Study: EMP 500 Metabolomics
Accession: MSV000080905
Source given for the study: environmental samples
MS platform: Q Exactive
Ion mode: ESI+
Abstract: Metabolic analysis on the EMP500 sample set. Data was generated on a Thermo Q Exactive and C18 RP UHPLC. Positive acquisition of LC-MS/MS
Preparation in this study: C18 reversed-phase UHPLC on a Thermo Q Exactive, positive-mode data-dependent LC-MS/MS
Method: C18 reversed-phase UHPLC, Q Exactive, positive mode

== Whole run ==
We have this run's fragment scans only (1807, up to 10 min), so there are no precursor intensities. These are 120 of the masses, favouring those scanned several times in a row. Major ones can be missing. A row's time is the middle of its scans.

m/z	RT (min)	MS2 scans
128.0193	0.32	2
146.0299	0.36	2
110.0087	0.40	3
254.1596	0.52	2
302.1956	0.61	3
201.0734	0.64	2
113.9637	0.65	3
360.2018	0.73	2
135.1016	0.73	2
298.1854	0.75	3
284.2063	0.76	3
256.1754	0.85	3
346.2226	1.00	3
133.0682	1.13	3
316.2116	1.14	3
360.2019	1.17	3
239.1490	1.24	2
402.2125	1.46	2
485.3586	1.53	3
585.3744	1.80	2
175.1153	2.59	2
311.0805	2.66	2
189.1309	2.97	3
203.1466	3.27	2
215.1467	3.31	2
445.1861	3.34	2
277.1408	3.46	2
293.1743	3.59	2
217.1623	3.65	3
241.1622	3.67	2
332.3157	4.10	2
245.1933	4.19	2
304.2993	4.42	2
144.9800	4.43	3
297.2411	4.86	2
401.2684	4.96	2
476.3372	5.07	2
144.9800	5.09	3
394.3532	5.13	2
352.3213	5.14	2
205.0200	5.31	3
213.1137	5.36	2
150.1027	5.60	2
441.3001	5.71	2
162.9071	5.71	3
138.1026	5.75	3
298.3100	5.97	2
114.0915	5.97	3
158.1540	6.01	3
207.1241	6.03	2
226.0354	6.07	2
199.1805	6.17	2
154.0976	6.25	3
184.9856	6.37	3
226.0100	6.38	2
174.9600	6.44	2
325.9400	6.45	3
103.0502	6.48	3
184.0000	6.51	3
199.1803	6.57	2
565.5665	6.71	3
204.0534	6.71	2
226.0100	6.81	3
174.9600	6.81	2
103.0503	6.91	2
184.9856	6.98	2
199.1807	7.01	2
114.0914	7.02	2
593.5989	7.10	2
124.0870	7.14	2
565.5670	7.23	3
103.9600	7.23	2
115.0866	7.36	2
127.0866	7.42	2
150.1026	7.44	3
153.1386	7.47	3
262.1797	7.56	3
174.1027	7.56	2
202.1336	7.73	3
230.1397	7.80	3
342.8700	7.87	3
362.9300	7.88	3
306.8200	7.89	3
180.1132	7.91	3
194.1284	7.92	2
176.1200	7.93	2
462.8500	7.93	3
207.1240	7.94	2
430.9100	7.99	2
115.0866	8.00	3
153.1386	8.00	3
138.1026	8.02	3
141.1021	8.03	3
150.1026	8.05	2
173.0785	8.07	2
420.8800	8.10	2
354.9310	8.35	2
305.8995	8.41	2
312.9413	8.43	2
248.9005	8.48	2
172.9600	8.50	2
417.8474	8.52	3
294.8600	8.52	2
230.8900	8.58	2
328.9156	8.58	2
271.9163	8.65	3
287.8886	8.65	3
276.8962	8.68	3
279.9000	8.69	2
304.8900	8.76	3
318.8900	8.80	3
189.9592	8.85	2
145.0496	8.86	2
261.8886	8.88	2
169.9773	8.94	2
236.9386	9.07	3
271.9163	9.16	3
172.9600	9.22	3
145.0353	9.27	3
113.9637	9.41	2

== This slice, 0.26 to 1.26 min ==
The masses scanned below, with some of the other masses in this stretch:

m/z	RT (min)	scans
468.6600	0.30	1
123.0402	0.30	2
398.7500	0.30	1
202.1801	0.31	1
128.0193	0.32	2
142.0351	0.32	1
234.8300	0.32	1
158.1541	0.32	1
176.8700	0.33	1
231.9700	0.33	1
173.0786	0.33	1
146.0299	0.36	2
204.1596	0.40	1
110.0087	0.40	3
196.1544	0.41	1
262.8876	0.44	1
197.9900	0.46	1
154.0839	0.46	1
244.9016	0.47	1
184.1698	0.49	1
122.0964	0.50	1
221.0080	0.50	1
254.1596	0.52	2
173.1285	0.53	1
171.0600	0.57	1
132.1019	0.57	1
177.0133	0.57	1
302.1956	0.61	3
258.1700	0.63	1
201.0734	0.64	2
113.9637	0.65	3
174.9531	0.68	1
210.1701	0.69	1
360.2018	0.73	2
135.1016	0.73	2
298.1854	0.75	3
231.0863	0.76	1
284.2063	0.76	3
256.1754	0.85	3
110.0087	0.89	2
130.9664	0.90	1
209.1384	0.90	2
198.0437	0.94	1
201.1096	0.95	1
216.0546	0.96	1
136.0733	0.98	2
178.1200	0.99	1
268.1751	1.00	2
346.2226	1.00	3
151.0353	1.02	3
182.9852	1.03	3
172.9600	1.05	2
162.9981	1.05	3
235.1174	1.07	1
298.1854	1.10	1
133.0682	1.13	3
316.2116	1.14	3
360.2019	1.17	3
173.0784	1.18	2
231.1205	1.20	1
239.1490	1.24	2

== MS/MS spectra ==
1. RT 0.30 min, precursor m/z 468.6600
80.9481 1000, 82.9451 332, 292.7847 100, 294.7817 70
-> Likely inorganic or metal-containing ion. (p = 0.80)

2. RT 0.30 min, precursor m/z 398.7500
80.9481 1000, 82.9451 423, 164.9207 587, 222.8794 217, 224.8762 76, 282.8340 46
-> Likely inorganic or metal-containing ion. (p = 0.80)

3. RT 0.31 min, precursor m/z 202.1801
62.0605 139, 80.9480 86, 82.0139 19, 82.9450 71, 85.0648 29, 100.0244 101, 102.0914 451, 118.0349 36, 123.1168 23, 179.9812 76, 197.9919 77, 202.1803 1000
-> Tentatively 4-Hydroxy-1-(2-hydroxyethyl)-2,2,6,6-tetramethylpiperidine, CC1(C)CC(O)CC(C)(C)N1CCO or a related isomer (C11H23NO2, [M+H]+). A better scan would help confirm this. (p = 0.57).
Peaks: 62.0605 C2H8NO+; 85.0648 C5H9O+; 102.0914 C5H12NO+; 123.1168 C9H15+; 202.1803 precursor
Chance of each structure for C11H23NO2 [M+H]+: 0.44 4-Hydroxy-1-(2-hydroxyethyl)-2,2,6,6-tetramethylpiperidine, CC1(C)CC(O)CC(C)(C)N1CCO; 0.06 1-(2-hydroxyethyl)-2,2,5,5-tetramethylpiperidin-4-ol, CC1(C)CN(CCO)C(C)(C)CC1O; 0.06 1-hydroxy-2,2,6-trimethyl-6-propylpiperidin-4-ol, CCCC1(C)CC(O)CC(C)(C)N1O; 0.04 1-(methoxymethyl)-2,2,6,6-tetramethylpiperidin-4-ol, COCN1C(C)(C)CC(O)CC1(C)C; 0.03 1-(2-hydroxyethyl)-2,2,5,6-tetramethylpiperidin-4-ol, CC1C(O)CC(C)(C)N(CCO)C1C; 0.37 other

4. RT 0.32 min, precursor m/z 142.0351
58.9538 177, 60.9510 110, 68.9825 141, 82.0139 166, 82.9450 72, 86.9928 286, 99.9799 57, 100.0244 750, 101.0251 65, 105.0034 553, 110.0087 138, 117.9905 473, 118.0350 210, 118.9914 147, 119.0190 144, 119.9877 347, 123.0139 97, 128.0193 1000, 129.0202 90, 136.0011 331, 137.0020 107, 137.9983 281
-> Reads as magnesium adduct ion (MgC4H8NO3+). (p = 0.70)

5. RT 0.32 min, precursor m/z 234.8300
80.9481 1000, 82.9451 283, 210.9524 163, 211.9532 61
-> Likely inorganic or metal-containing ion. (p = 0.80)

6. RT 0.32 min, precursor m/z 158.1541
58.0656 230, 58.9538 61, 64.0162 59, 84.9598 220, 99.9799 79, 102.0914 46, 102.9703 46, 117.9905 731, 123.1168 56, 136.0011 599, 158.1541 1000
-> Ion formula probably C9H20NO+. Some main peaks are unassigned, so the spectrum may be mixed.

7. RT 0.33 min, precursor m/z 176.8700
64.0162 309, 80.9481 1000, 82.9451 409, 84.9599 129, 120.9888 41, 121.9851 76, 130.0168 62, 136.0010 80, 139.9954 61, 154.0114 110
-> Likely inorganic or metal-containing ion. A better scan would help confirm this. (p = 0.78)

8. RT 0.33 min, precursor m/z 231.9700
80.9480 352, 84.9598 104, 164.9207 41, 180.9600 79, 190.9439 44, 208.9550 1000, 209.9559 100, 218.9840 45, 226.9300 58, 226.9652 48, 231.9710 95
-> Likely inorganic or metal-containing ion. (p = 0.80)

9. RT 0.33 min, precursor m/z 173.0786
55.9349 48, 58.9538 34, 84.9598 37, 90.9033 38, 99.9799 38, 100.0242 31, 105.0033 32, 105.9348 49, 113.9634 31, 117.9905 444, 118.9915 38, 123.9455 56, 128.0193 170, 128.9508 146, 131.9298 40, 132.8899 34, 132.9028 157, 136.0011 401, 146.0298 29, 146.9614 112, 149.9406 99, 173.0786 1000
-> Ion formula probably C6H14NaO4+. A better scan would help confirm this. Some main peaks are unassigned, so the spectrum may be mixed.

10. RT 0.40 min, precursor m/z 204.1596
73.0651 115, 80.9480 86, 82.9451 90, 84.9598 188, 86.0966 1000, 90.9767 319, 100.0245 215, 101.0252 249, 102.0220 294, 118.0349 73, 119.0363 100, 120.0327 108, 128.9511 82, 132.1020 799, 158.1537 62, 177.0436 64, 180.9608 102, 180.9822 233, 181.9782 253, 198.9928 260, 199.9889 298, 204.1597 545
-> Ion formula C10H22NO3+; adduct and structure open. A better scan would help confirm this.

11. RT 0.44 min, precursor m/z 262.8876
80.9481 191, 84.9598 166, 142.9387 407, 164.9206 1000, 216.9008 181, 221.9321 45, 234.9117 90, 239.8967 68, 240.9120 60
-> Likely inorganic or metal-containing ion. (p = 0.80)

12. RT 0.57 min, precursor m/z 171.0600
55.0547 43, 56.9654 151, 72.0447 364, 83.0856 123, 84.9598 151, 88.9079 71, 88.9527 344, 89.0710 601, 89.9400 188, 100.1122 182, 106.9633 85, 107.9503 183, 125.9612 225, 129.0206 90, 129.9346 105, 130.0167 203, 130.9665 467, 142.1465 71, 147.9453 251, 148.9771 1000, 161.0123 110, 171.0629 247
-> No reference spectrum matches. No formula scored well. Low-mass fragments fit 83.0856 C6H11+, 72.0447 C3H6NO+.

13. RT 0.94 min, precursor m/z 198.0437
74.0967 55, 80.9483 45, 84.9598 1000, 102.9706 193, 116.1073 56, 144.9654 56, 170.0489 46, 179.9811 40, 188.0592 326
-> Reads as calcium adduct ion (CaC7H12NO3+). (p = 0.80)

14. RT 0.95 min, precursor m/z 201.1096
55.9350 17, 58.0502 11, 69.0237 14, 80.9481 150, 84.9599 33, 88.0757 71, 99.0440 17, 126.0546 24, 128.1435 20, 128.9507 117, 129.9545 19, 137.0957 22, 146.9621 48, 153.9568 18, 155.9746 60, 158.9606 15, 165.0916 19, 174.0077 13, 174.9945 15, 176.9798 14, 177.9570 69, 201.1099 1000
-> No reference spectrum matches. No formula scored well.

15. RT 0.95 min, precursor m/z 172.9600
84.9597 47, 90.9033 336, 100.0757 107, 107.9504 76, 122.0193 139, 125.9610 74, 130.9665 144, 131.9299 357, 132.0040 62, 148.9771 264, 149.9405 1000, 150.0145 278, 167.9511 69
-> Likely inorganic or metal-containing ion. (p = 0.80)

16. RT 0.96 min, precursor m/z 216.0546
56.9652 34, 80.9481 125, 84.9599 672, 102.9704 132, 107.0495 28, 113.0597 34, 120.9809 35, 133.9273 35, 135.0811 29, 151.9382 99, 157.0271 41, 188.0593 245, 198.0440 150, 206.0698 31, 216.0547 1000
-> Reads as calcium adduct ion (CaC7H14NO4+). (p = 0.74)

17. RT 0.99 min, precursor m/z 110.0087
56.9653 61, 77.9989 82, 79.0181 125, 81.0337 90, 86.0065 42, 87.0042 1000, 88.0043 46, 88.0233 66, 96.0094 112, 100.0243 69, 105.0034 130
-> Reads as magnesium adduct ion (MgC3H4NO2+). (p = 0.94)

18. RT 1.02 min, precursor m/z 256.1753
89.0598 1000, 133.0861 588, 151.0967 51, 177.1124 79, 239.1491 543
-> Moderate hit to pentaethylene glycol, OCCOCCOCCOCCOCCO; C10H22O6 as [M+NH4]+. The formula is firmer than the structure.
Peaks: 89.0598 C4H9O2+; 133.0861 C6H13O3+; 177.1124 C8H17O4+

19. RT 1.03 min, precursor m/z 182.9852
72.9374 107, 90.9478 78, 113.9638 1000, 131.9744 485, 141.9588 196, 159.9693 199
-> Likely inorganic or metal-containing ion. (p = 0.80)

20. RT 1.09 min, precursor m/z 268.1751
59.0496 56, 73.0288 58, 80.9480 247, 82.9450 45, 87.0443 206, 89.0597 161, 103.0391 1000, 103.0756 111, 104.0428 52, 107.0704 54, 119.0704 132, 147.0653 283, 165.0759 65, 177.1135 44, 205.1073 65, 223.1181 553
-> C11H26NO6+; most likely C11H22O6 as [M+NH4]+. No structure assigned. (p = 0.96). Likely class: Carboxylic acids and derivatives.
Peaks: 59.0496 C3H7O+; 73.0288 C3H5O2+; 87.0443 C4H7O2+; 89.0597 C4H9O2+; 103.0391 C4H7O3+; 103.0756 C5H11O2+; 107.0704 C4H11O3+; 119.0704 C5H11O3+; 147.0653 C6H11O4+; 165.0759 C6H13O5+; 205.1073 C9H17O5+; 223.1181 C9H19O6+ (loss of C2H7N)

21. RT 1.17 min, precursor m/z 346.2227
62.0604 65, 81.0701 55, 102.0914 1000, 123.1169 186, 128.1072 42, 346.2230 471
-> C17H32NO6+; most likely C17H31NO6 as [M+H]+. No structure assigned. (p = 0.99).
Peaks: 62.0604 C2H8NO+; 81.0701 C6H9+; 102.0914 C5H12NO+; 123.1169 C9H15+; 128.1072 C7H14NO+; 346.2230 precursor
Chance of each structure for C17H31NO6 [M+H]+: 0.16 CC1(C)CC(OC(=O)CCC(=O)OCCO)CC(C)(C)N1CCO (in silico); 0.05 CC1(C)CC(OCCOC(=O)CCC(=O)O)CC(C)(C)N1CCO (in silico); 0.79 other

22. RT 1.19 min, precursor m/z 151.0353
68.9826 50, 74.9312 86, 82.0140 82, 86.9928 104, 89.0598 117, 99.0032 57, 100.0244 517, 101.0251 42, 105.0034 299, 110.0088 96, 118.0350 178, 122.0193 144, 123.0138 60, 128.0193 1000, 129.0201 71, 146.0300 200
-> Reads as magnesium adduct ion (MgC5H7N2O2+). (p = 0.79)

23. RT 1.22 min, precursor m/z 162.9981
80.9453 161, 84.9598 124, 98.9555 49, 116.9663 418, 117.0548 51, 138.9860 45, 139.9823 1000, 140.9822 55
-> Likely inorganic or metal-containing ion. (p = 0.80)

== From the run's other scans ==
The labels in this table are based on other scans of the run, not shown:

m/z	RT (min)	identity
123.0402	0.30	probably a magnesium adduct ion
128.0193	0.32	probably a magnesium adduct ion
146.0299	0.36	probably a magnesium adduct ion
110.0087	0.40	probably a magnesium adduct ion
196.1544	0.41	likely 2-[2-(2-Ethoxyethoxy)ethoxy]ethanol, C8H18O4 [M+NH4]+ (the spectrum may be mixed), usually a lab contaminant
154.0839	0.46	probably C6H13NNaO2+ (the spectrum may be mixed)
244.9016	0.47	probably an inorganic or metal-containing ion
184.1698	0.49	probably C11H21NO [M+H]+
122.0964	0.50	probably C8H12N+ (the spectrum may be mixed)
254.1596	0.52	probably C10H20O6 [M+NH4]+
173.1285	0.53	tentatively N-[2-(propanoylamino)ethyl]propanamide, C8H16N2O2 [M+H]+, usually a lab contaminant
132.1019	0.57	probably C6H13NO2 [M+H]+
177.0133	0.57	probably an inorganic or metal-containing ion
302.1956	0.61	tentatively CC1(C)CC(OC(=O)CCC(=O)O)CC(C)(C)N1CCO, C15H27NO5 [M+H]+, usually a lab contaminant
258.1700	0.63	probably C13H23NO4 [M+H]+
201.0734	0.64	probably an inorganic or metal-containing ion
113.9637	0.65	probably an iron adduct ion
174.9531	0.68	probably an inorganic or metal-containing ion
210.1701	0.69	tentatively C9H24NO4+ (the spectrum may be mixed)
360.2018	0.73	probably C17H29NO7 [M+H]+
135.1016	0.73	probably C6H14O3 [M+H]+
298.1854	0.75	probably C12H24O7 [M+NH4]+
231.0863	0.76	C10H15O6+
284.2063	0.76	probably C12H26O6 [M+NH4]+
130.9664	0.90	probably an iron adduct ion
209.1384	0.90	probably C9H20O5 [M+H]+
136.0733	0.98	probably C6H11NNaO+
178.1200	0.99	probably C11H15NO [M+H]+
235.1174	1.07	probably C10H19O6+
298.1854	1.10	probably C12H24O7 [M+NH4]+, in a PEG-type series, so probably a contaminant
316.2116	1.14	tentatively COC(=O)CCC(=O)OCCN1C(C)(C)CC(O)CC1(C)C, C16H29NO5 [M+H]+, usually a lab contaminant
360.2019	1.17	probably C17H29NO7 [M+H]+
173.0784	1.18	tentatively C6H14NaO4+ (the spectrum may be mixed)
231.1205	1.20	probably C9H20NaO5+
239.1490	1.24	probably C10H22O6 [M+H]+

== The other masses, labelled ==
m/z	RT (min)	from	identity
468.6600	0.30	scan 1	probably an inorganic or metal-containing ion
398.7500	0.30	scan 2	probably an inorganic or metal-containing ion
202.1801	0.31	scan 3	tentatively 4-Hydroxy-1-(2-hydroxyethyl)-2,2,6,6-tetramethylpiperidine or an isomer, C11H23NO2 [M+H]+, usually a lab contaminant
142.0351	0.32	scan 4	probably a magnesium adduct ion
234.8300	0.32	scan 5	probably an inorganic or metal-containing ion
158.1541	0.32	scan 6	tentatively C9H20NO+ (the spectrum may be mixed)
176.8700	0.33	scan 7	probably an inorganic or metal-containing ion
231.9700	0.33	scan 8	probably an inorganic or metal-containing ion
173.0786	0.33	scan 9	tentatively C6H14NaO4+ (the spectrum may be mixed)
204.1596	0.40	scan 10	probably C10H22NO3+
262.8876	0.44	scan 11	probably an inorganic or metal-containing ion
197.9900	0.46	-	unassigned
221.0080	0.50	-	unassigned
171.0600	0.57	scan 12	unassigned
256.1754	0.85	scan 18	tentatively pentaethylene glycol or an isomer, C10H22O6 [M+NH4]+, usually a lab contaminant
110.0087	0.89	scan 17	probably a magnesium adduct ion
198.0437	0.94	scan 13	probably a calcium adduct ion
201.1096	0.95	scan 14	unassigned
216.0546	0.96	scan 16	probably a calcium adduct ion
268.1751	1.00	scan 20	probably C11H22O6 [M+NH4]+
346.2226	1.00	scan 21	probably C17H31NO6 [M+H]+
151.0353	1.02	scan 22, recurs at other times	probably a magnesium adduct ion (perhaps background, or a peak's tail)
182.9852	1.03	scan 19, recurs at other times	probably an inorganic or metal-containing ion (perhaps background, or a peak's tail)
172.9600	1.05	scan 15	probably an inorganic or metal-containing ion
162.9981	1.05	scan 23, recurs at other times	probably an inorganic or metal-containing ion (perhaps background, or a peak's tail)
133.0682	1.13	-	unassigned